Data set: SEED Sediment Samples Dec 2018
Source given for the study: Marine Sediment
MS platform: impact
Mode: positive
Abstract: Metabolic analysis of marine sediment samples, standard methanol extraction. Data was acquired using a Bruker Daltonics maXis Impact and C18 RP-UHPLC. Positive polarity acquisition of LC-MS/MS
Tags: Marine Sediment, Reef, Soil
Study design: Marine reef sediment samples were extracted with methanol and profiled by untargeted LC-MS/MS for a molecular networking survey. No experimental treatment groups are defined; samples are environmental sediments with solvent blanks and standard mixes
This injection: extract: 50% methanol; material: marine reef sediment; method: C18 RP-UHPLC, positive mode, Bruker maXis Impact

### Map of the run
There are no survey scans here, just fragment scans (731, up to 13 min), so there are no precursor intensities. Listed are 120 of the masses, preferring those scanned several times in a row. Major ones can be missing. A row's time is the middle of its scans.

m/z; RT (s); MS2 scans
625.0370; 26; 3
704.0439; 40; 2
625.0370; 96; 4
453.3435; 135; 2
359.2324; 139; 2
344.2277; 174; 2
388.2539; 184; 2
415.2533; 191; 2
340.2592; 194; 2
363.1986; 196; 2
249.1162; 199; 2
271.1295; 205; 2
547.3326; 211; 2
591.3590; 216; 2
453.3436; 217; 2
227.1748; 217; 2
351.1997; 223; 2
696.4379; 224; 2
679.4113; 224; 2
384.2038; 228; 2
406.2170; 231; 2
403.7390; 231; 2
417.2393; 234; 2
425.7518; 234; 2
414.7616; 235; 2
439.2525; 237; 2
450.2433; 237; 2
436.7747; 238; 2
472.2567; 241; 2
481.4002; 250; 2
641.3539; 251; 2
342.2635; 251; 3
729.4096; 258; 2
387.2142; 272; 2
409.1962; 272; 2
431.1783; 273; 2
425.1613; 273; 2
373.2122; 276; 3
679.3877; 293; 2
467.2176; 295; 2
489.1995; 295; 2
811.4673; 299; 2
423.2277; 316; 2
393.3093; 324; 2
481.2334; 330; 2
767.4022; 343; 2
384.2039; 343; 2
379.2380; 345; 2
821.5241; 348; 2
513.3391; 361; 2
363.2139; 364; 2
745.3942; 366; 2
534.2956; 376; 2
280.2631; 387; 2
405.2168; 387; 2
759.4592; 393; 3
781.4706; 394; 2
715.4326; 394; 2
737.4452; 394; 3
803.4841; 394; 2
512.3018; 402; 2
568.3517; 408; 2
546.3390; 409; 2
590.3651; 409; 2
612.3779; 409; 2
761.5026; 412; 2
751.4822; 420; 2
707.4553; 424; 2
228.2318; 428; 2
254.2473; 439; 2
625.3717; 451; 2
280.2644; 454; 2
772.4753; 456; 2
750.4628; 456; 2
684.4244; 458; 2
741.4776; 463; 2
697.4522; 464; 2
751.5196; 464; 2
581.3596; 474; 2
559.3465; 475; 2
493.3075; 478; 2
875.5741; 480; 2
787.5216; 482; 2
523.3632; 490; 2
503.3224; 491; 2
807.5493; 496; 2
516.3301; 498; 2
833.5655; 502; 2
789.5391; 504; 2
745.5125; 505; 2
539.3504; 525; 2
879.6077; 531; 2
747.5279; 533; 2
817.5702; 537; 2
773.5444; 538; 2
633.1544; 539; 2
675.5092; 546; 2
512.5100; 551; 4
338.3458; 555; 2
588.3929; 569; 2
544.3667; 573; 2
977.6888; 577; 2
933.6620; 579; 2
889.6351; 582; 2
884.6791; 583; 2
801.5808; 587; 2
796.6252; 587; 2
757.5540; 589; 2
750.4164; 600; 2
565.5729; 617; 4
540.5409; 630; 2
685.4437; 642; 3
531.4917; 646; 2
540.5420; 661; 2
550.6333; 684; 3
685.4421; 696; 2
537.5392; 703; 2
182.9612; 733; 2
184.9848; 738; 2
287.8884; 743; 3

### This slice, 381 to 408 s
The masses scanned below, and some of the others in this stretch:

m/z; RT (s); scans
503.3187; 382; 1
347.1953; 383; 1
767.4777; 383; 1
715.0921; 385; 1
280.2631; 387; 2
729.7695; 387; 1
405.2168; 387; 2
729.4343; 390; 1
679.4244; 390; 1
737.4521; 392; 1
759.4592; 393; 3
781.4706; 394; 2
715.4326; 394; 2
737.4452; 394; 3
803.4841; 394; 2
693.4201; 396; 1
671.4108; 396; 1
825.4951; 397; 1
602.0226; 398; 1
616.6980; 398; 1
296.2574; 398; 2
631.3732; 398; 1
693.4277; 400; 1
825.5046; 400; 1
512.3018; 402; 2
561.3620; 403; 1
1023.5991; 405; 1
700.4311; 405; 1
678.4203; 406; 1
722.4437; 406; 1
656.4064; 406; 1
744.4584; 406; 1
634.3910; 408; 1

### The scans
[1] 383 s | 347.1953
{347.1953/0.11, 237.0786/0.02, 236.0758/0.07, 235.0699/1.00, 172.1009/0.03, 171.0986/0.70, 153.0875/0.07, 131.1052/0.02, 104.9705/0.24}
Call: Best ion formula, uncertain: C15H33NaO5P+. Confidence 0.82.
Annotated peaks: 347.1953 precursor | 235.0699 C7H17NaO5P+ (loss of C8H16) | 153.0875 C7H14NaO2+ (loss of C8H19O3P) | 104.9705 H3NaO3P+

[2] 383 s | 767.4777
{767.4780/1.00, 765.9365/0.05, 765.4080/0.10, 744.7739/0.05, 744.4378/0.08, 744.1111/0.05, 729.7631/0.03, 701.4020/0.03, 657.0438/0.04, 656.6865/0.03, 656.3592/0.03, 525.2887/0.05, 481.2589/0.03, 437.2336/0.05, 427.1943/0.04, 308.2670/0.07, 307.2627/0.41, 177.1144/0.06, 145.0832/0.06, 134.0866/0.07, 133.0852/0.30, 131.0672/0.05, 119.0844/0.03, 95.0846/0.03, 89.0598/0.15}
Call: Low-mass fragments fit 133.0852 C6H13O3+, 95.0846 C7H11+, 89.0598 C4H9O2+.

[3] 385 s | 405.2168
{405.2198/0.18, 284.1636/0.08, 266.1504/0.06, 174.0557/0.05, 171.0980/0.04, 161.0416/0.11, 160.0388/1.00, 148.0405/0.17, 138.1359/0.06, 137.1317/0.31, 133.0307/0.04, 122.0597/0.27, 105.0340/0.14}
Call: C25H29N2O3+; most likely C25H28N2O3 as [M+H]+. No structure assigned. Confidence 0.97. Likely class: Isoindoles and derivatives.
Annotated peaks: 405.2198 precursor | 284.1636 C18H22NO2+ (loss of C7H7NO) | 160.0388 C9H6NO2+ | 137.1317 C10H17+ | 122.0597 C7H8NO+ | 105.0340 C7H5O+

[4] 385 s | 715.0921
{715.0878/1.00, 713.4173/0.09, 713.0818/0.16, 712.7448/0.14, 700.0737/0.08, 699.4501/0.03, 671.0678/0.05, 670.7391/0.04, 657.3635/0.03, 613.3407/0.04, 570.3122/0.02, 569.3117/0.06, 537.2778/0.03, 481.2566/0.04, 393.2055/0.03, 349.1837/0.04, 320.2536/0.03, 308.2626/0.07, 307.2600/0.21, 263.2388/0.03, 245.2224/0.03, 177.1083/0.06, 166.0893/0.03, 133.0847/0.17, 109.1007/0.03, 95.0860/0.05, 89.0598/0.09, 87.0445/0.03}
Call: Low-mass fragments fit 109.1007 C8H13+, 89.0598 C4H9O2+.

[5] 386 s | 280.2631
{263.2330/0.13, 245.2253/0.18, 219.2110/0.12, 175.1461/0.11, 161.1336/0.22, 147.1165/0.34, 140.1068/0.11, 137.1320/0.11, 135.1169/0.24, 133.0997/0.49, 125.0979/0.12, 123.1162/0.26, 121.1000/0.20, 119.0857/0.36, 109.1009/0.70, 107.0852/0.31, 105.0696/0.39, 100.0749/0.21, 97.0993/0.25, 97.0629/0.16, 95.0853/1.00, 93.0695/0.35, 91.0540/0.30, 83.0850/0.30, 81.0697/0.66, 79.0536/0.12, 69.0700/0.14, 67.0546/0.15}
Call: The ion is C18H34NO+. Confidence 1.00. Likely class: Fatty Acyls.
Annotated peaks: 245.2253 C18H29+ (loss of H2O + NH3) | 147.1165 C11H15+ | 140.1068 C8H14NO+ (loss of C10H20) | 137.1320 C10H17+ (loss of C8H17NO) | 135.1169 C10H15+ (loss of C8H19NO) | 133.0997 C10H13+ | 123.1162 C9H15+ (loss of C9H19NO) | 121.1000 C9H13+ (loss of C9H21NO) | 119.0857 C9H11+ | 109.1009 C8H13+ (loss of C10H21NO) | 107.0852 C8H11+ (loss of C10H23NO) | 105.0696 C8H9+ | 100.0749 C5H10NO+ (loss of C13H24) | 95.0853 C7H11+ (loss of C11H23NO) | 93.0695 C7H9+ (loss of C11H25NO) | 91.0540 C7H7+ | 83.0850 C6H11+ (loss of C12H23NO) | 81.0697 C6H9+ (loss of C12H25NO) | 79.0536 C6H7+ | 69.0700 C5H9+ | 67.0546 C5H7+

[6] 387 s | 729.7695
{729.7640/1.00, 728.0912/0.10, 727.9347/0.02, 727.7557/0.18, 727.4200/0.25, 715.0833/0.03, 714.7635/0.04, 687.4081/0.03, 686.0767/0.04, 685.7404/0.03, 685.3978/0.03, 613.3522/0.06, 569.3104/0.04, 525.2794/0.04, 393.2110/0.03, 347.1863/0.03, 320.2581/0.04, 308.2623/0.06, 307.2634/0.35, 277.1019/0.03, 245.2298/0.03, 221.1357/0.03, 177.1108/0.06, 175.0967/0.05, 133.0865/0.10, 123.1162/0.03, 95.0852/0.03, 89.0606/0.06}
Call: Low-mass fragments fit 123.1162 C9H15+, 95.0852 C7H11+.

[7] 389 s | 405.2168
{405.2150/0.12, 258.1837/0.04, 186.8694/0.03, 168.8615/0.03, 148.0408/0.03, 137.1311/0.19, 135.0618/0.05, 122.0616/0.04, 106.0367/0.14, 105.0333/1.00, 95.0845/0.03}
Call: C25H29N2O3+; most likely C25H28N2O3 as [M+H]+. No structure assigned. Confidence 0.88.
Annotated peaks: 405.2150 precursor | 258.1837 C17H24NO+ (loss of C8H5NO2) | 137.1311 C10H17+ | 105.0333 C7H5O+

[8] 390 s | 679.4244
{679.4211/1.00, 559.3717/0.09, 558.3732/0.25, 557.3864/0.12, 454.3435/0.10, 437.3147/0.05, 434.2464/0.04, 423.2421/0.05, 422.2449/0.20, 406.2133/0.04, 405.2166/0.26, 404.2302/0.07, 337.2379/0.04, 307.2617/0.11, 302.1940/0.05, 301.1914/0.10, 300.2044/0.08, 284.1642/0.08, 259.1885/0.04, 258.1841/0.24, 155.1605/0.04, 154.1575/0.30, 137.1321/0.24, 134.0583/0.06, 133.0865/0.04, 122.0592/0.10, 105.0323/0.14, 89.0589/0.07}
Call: C42H55N4O4+; most likely C42H54N4O4 as [M+H]+. No structure assigned. Confidence 0.77.
Annotated peaks: 679.4211 precursor | 557.3864 C40H49N2+ (loss of C2H6N2O4) | 454.3435 C33H44N+ | 437.3147 C28H41N2O2+ | 434.2464 C31H32NO+ | 423.2421 C29H31N2O+ | 405.2166 C25H29N2O3+ | 404.2302 C25H30N3O2+ | 337.2379 C21H29N4+ | 307.2617 C20H35O2+ | 284.1642 C18H22NO2+ | 258.1841 C17H24NO+ | 154.1575 C10H20N+ | 137.1321 C10H17+ | 134.0583 C6H6N4+• | 122.0592 C7H8NO+ | 105.0323 C7H5O+

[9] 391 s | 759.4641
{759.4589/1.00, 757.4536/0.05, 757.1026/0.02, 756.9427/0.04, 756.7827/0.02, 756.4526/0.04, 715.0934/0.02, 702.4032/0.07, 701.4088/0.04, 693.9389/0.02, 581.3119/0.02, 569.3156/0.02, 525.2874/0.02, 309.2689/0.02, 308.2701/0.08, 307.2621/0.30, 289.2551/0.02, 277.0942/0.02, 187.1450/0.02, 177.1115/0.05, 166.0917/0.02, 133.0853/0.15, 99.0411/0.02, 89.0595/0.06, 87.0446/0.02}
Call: Tentative formulas, best first: C38H67N2O13+, score 0.13. Low-mass fragments fit 133.0853 C6H13O3+, 89.0595 C4H9O2+.

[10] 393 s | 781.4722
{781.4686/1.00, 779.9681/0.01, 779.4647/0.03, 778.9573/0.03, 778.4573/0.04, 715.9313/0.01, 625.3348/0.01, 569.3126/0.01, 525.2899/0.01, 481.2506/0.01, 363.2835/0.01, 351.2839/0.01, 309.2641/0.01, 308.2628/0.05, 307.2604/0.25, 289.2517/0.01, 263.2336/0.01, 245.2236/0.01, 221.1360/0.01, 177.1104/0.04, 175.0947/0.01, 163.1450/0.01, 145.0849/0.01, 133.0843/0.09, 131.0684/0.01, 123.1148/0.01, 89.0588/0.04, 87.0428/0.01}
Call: Best ion formula, uncertain: C42H69O13+. This scan alone may not settle the call.

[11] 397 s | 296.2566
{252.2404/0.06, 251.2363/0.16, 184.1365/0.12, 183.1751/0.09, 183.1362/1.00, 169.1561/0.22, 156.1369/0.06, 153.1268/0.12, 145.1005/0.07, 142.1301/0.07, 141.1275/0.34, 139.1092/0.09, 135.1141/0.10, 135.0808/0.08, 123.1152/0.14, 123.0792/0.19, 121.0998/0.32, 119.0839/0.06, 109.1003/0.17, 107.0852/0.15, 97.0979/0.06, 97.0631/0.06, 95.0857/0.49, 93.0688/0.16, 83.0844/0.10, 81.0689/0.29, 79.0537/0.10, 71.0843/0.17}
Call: Low-mass fragments fit 153.1268 C10H17O+, 109.1003 C8H13+, 107.0852 C8H11+, 95.0857 C7H11+, 79.0537 C6H7+.

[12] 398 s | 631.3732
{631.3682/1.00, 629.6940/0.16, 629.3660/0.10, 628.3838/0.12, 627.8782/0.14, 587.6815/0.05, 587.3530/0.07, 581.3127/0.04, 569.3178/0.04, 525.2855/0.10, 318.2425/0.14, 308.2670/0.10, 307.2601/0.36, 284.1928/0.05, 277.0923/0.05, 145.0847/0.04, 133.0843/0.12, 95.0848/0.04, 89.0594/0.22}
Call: Low-mass fragments fit 95.0848 C7H11+, 89.0594 C4H9O2+.

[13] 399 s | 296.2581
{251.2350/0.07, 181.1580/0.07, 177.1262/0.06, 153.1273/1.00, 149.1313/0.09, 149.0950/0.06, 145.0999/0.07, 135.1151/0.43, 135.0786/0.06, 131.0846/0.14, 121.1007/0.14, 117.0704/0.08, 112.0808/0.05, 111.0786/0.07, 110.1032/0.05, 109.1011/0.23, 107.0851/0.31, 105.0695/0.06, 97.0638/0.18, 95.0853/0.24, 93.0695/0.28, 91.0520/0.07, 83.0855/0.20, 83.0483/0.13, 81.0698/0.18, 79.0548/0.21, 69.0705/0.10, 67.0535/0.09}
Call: The ion is C18H34NO2+. Confidence 0.98.
Annotated peaks: 251.2350 C17H31O+ (loss of CH3NO) | 181.1580 C12H21O+ (loss of C6H13NO) | 153.1273 C10H17O+ (loss of C8H17NO) | 149.1313 C11H17+ (loss of C7H17NO2) | 149.0950 C10H13O+ | 145.0999 C11H13+ | 131.0846 C10H11+ | 121.1007 C9H13+ (loss of C9H21NO2) | 117.0704 C9H9+ | 109.1011 C8H13+ (loss of C10H21NO2) | 107.0851 C8H11+ (loss of C10H23NO2) | 105.0695 C8H9+ | 97.0638 C6H9O+ (loss of C12H25NO) | 95.0853 C7H11+ | 93.0695 C7H9+ | 83.0855 C6H11+ | 83.0483 C5H7O+ | 81.0698 C6H9+ | 79.0548 C6H7+ | 69.0705 C5H9+ | 67.0535 C5H7+

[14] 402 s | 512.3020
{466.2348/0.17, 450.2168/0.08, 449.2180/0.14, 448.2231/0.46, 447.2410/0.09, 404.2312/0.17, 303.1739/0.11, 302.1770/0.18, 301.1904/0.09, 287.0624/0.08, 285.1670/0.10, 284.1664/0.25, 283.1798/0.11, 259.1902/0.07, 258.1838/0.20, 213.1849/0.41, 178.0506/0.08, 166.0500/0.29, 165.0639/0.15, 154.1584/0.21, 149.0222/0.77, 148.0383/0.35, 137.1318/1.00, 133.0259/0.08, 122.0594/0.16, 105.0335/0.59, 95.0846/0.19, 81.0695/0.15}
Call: Low-mass fragments fit 154.1584 C10H20N+, 137.1318 C10H17+, 122.0594 C7H8NO+, 95.0846 C7H11+, 81.0695 C6H9+.

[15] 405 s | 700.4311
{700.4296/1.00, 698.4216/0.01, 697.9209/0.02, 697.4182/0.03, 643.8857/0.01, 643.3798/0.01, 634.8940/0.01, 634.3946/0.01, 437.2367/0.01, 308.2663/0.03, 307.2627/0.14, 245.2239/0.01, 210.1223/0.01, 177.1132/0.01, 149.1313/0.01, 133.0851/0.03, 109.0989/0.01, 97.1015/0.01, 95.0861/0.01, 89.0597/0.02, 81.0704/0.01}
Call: Low-mass fragments fit 149.1313 C11H17+, 133.0851 C6H13O3+, 89.0597 C4H9O2+.

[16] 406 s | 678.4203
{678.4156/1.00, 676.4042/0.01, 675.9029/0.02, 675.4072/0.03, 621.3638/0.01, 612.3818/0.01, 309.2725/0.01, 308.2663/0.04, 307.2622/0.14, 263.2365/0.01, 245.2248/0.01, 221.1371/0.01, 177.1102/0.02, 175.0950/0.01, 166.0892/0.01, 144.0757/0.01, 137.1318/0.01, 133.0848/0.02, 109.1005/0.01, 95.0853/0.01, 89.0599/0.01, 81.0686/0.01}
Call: Low-mass fragments fit 144.0757 C5H10N3O2+, 137.1318 C10H17+, 109.1005 C8H13+, 95.0853 C7H11+, 89.0599 C4H9O2+.

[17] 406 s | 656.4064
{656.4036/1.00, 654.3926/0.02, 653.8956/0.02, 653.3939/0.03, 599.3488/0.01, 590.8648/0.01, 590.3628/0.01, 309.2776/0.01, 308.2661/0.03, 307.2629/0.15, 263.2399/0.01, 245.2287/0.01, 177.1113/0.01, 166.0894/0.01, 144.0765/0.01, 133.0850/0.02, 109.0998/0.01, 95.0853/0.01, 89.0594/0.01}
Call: Low-mass fragments fit 144.0765 C5H10N3O2+, 95.0853 C7H11+, 89.0594 C4H9O2+.

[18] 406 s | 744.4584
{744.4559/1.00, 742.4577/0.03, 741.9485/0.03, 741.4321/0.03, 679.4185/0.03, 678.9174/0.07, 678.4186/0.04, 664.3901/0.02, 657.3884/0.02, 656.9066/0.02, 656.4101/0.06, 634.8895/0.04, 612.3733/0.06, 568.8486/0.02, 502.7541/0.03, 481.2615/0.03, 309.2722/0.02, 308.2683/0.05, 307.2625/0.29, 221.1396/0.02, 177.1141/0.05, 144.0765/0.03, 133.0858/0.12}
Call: Low-mass fragments fit 144.0765 C5H10N3O2+, 133.0858 C6H13O3+.

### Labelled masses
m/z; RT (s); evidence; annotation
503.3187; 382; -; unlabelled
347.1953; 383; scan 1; tentatively C15H33NaO5P+
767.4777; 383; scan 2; unlabelled
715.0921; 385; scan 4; unlabelled
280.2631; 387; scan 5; C18H34NO+
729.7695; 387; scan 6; unlabelled
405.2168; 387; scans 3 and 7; probably C25H28N2O3 [M+H]+
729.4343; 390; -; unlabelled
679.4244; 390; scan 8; probably C42H54N4O4 [M+H]+
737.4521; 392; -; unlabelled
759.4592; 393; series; likely an ethoxylated polymer, one of a series 44.026 Da apart in neutral mass
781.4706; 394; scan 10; tentatively C42H69O13+, in a PEG-type series, so probably a contaminant
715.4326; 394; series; likely an ethoxylated polymer, one of a series 44.026 Da apart in neutral mass
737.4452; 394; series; likely an ethoxylated polymer, one of a series 44.026 Da apart in neutral mass
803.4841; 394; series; likely an ethoxylated polymer, one of a series 44.026 Da apart in neutral mass
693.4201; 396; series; likely an ethoxylated polymer, one of a series 44.026 Da apart in neutral mass
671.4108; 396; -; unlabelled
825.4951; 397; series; likely an ethoxylated polymer, one of a series 44.026 Da apart in neutral mass
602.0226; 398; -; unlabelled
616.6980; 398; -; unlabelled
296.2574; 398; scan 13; C18H34NO2+
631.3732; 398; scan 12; unlabelled
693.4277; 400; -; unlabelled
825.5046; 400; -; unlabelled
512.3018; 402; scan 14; unlabelled
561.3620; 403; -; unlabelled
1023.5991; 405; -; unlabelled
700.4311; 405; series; likely an ethoxylated polymer, one of a series 44.026 Da apart in neutral mass
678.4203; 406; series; likely an ethoxylated polymer, one of a series 44.026 Da apart in neutral mass
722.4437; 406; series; likely an ethoxylated polymer, one of a series 44.026 Da apart in neutral mass
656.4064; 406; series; likely an ethoxylated polymer, one of a series 44.026 Da apart in neutral mass
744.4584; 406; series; likely an ethoxylated polymer, one of a series 44.026 Da apart in neutral mass
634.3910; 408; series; likely an ethoxylated polymer, one of a series 44.026 Da apart in neutral mass